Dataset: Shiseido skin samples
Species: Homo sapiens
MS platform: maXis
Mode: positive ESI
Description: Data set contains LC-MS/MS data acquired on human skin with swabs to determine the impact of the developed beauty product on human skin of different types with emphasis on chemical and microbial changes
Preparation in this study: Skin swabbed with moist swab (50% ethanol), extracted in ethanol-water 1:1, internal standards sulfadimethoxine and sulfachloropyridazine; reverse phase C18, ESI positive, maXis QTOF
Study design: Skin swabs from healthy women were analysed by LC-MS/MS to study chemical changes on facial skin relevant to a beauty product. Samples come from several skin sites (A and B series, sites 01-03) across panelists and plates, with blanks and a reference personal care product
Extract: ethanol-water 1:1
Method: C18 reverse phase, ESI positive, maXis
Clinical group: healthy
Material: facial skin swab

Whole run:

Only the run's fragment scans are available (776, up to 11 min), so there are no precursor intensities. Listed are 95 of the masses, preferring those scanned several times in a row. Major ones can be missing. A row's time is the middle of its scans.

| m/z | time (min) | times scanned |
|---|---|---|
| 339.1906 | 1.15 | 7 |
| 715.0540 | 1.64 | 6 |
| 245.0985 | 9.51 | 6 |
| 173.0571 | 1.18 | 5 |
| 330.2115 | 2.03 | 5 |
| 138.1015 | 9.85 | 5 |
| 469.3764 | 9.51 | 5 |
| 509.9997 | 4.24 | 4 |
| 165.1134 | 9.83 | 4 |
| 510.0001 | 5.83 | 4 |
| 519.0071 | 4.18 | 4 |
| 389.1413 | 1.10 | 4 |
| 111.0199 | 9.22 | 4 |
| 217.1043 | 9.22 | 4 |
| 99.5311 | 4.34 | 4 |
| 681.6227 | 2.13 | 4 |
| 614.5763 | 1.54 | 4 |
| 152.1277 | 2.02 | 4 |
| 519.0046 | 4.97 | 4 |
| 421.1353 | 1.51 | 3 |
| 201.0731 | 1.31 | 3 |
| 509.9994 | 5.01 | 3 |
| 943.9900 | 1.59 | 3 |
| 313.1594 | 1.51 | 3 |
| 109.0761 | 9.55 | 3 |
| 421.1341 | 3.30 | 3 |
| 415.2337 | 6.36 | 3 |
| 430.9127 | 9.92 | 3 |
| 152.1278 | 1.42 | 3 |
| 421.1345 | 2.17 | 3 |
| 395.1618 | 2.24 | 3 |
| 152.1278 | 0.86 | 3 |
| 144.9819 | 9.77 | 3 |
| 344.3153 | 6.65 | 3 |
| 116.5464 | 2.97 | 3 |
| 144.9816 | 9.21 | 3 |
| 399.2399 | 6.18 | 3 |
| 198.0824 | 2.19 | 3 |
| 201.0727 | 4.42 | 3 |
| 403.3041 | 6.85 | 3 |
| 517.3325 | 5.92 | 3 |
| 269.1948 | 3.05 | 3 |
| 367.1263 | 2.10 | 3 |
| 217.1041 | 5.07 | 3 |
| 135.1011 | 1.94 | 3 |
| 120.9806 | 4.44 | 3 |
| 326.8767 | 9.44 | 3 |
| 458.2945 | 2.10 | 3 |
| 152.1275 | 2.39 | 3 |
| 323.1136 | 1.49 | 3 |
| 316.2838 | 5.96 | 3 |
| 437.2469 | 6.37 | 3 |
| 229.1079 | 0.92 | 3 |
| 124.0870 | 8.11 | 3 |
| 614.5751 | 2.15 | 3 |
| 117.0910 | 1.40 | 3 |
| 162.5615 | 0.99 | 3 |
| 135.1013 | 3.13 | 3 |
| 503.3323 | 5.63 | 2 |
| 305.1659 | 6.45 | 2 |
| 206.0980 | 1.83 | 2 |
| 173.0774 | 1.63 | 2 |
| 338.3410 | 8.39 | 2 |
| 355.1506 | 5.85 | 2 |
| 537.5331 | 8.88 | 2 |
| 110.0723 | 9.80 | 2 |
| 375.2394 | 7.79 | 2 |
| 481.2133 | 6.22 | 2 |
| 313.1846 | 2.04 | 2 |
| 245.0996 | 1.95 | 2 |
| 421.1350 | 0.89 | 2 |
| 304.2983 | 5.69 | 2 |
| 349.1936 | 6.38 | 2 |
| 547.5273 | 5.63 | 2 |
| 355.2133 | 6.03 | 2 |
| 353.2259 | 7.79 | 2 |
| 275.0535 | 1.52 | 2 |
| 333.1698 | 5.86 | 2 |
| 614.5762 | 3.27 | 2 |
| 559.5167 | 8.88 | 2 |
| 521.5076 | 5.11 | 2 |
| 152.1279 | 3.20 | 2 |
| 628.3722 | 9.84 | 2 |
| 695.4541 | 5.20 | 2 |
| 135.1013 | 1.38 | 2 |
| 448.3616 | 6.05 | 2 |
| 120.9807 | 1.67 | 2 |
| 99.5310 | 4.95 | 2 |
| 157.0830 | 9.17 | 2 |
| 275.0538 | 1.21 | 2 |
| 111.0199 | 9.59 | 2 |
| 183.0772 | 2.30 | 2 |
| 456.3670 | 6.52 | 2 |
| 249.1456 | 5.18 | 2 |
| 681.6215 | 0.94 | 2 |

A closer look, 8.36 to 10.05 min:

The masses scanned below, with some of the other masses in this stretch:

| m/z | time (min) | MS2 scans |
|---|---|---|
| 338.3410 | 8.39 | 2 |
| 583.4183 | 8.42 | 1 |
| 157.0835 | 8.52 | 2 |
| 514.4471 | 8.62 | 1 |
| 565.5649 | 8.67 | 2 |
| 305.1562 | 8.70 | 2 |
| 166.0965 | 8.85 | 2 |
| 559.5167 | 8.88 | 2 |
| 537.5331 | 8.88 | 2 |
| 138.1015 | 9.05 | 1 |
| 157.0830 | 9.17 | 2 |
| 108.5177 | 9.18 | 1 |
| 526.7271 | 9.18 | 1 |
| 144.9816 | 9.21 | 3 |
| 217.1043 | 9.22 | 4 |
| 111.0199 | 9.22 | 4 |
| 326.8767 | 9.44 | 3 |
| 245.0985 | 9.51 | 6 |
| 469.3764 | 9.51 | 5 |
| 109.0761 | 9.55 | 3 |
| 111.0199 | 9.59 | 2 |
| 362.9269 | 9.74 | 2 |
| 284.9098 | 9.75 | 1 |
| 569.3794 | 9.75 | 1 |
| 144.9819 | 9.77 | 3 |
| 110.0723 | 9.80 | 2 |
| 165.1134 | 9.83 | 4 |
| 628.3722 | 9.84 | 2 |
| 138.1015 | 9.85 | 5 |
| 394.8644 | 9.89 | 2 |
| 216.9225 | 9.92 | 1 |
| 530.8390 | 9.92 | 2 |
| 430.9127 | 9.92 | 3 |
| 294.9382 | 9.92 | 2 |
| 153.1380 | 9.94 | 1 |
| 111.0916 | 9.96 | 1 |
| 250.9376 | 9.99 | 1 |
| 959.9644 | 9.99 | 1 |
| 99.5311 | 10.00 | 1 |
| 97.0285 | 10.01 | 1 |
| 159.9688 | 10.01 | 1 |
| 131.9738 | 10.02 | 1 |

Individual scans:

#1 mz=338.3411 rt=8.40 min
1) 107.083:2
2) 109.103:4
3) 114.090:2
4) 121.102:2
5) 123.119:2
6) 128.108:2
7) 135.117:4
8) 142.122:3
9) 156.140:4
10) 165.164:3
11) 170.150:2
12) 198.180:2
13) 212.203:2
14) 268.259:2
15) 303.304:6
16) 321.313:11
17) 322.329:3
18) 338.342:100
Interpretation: Tentatively the lipid FA 22:1 amide (C22H43NO, [M+H]+). Estimated probability 0.58.
Assigned peaks:
338.342 = C22H44NO+ (precursor)
321.313 = C22H41O+ (loss of NH3)
303.304 = C22H39+ (loss of H2O + NH3)
212.203 = C13H26NO+
165.164 = C12H21+
156.140 = C9H18NO+
142.122 = C8H16NO+
135.117 = C10H15+
128.108 = C7H14NO+
121.102 = C9H13+
114.090 = C6H12NO+

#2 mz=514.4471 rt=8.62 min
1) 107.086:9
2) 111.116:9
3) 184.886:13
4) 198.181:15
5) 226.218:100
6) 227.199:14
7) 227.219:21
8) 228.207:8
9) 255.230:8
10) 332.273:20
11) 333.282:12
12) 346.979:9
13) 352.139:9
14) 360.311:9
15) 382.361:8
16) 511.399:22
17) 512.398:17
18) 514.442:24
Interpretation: Best ion formula, uncertain: C30H60NO5+.

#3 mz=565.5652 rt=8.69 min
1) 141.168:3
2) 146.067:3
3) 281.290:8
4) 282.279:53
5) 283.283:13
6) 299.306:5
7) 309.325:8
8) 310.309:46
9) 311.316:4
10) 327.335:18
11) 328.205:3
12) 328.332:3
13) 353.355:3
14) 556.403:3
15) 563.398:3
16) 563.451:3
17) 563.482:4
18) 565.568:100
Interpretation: Likely N-[2-(hexadecanoylamino)ethyl]octadecanamide, CCCCCCCCCCCCCCCCCC(=O)NCCNC(=O)CCCCCCCCCCCCCCC or a close isomer (C36H72N2O2, [M+H]+). Estimated probability 0.71.
Assigned peaks:
565.568 = C36H73N2O2+ (precursor)
353.355 = C22H45N2O+
327.335 = C20H43N2O+
310.309 = C20H40NO+
309.325 = C20H41N2+
299.306 = C18H39N2O+
282.279 = C18H36NO+

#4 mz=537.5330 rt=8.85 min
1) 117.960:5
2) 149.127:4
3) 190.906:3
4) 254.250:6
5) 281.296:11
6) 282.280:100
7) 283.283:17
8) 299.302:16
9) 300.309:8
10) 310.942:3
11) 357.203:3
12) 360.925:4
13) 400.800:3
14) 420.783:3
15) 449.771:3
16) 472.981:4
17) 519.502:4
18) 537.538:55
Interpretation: Tentatively N-[2-(hexadecanoylamino)ethyl]hexadecanamide, CCCCCCCCCCCCCCCC(=O)NCCNC(=O)CCCCCCCCCCCCCCC or a related isomer (C34H68N2O2, [M+H]+). A better scan would help confirm this. Estimated probability 0.70.
Assigned peaks:
537.538 = C34H69N2O2+ (precursor)
282.280 = C18H36NO+
281.296 = C18H37N2+
254.250 = C16H32NO+
149.127 = C6H17N2O2+

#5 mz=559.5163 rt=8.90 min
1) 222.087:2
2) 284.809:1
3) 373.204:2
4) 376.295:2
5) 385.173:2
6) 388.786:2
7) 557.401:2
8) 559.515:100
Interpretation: Comes out with scan 4, and together they fit one molecule, C34H68N2O2, as [M+H]+ there and [M+Na]+ here. The ion is then C34H68N2NaO2+.

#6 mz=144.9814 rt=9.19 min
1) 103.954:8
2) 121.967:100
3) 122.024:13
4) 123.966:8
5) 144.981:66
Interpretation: Likely inorganic or metal-containing ion. Estimated probability 0.80.

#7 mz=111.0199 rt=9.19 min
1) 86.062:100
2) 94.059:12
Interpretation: Best ion formula, uncertain: C2H8O3P+. A better scan would help confirm this.

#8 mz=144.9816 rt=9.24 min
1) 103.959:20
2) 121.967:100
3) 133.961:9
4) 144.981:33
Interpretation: Best ion formula, uncertain: C2H7ClO3P+. Much of the strong signal is not assigned to this ion.

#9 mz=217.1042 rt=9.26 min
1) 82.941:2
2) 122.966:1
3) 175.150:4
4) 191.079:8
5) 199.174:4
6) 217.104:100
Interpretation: Likely inorganic or metal-containing ion. A better scan would help confirm this. Estimated probability 0.74.

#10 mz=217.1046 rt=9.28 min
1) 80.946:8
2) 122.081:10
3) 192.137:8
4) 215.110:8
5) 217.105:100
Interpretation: Likely inorganic or metal-containing ion. A better scan would help confirm this. Estimated probability 0.77.

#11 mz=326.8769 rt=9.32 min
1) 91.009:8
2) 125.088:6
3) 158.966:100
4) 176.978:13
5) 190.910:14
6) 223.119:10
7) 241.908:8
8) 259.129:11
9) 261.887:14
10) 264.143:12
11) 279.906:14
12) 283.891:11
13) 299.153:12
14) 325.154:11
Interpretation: Likely inorganic or metal-containing ion. A better scan would help confirm this. Estimated probability 0.76.

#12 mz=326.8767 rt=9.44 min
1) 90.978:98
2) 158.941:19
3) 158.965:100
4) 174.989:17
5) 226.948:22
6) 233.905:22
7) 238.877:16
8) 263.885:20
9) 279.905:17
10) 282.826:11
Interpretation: Likely inorganic or metal-containing ion. A better scan would help confirm this. Estimated probability 0.75.

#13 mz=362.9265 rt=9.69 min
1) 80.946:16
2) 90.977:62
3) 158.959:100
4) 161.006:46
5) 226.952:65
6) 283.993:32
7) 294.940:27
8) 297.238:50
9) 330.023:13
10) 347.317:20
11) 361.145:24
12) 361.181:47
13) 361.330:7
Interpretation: Likely salt cluster ion. A better scan would help confirm this. Estimated probability 0.73.

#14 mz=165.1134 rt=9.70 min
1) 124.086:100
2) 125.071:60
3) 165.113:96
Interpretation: Best ion formula, uncertain: C8H13N4+. A better scan would help confirm this. Estimated probability 0.90.
Assigned peaks:
165.113 = C8H13N4+ (precursor)
124.086 = C6H10N3+ (loss of C2H3N)

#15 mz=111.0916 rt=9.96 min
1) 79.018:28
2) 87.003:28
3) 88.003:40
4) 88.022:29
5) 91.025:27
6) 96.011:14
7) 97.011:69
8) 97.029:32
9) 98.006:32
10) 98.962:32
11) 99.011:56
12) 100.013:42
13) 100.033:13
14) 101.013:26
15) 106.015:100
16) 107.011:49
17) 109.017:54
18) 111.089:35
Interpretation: Best ion formula, uncertain: C6H11N2+. A better scan would help confirm this. Much of the strong signal is not assigned to this ion.

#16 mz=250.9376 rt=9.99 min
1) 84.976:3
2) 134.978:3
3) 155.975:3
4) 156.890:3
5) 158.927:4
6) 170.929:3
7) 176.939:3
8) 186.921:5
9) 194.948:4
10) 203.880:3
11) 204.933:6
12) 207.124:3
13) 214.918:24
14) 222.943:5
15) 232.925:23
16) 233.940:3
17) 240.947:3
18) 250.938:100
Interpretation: Best ion formula, uncertain: C7H8BrO3S+. Estimated probability 0.60.
Assigned peaks:
250.938 = C7H8BrO3S+ (precursor)
232.925 = C7H6BrO2S+ (loss of H2O)
222.943 = C6H8BrO2S+ (loss of CO)
214.918 = C7H4BrOS+ (loss of 2 H2O)
204.933 = C6H6BrOS+ (loss of CH2O2)
194.948 = C5H8BrOS+ (loss of C2O2)
186.921 = C6H4BrS+ (loss of CH2O2 + H2O)
176.939 = C5H6BrS+ (loss of C2H2O3)
84.976 = C3HOS+

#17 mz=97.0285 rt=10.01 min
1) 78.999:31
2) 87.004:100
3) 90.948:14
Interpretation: Likely formula C5H4O2 ([M+H]+, ion C5H5O2+).

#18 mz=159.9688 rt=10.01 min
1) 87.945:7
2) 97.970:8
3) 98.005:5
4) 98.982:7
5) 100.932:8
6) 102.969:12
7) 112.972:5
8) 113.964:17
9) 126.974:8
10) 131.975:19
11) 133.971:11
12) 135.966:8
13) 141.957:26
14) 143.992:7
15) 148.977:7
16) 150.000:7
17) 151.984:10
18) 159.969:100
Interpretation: Likely inorganic or metal-containing ion. A better scan would help confirm this. Estimated probability 0.78.

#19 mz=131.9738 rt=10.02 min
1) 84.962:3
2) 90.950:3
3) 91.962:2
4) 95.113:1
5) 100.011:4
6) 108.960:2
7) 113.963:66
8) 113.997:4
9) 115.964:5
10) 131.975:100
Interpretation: Likely inorganic or metal-containing ion. A better scan would help confirm this. Estimated probability 0.74.

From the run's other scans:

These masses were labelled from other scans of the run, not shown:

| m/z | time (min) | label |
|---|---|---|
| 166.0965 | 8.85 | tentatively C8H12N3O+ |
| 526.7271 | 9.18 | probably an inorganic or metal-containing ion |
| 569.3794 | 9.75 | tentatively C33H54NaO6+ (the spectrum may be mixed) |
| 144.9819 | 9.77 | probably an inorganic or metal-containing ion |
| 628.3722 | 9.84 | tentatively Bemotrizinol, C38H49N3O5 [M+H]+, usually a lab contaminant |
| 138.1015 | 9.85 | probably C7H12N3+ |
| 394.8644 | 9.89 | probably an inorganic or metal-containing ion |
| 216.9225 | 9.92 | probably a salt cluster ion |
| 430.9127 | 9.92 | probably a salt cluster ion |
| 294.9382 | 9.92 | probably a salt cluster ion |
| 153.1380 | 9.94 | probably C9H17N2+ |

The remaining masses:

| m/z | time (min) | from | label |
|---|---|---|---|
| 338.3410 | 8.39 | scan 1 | tentatively FA 22:1 amide, C22H43NO [M+H]+, usually a lab contaminant |
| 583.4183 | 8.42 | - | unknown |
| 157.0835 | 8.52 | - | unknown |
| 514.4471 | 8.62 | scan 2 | tentatively C30H60NO5+ |
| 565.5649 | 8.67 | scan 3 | likely N-[2-(hexadecanoylamino)ethyl]octadecanamide or an isomer, C36H72N2O2 [M+H]+, usually a lab contaminant |
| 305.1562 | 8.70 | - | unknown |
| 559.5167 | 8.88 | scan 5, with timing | probably [M+Na]+ of the molecule that gives 537.5331 (tentatively N-[2-(hexadecanoylamino)ethyl]hexadecanamide or an isomer), usually a lab contaminant |
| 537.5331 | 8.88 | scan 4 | tentatively N-[2-(hexadecanoylamino)ethyl]hexadecanamide or an isomer, C34H68N2O2 [M+H]+, usually a lab contaminant |
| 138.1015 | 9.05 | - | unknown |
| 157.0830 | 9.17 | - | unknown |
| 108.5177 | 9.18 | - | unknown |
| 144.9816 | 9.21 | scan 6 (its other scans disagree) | probably an inorganic or metal-containing ion |
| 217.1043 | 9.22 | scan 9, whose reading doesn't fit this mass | unknown |
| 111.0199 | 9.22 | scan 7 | tentatively C2H8O3P+ |
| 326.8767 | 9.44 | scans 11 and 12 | probably an inorganic or metal-containing ion |
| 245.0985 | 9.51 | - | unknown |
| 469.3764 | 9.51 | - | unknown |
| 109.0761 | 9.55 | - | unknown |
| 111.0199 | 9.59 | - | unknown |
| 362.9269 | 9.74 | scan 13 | probably a salt cluster ion |
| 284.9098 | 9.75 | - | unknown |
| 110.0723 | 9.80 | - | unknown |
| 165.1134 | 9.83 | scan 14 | tentatively C8H13N4+ |
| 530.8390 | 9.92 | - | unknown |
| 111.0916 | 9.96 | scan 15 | tentatively C6H11N2+ (the spectrum may be mixed) |
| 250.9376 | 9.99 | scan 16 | tentatively C7H8BrO3S+ |
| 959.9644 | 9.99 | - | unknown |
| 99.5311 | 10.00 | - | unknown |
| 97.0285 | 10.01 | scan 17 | probably C5H4O2 [M+H]+ |
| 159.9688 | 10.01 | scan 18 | probably an inorganic or metal-containing ion |
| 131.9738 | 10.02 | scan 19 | probably an inorganic or metal-containing ion |

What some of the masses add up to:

- At 8.88 min, 2 masses probably come from one molecule, tentatively N-[2-(hexadecanoylamino)ethyl]hexadecanamide or an isomer (C34H68N2O2), usually a lab contaminant: 537.5331 [M+H]+ and 559.5167 [M+Na]+.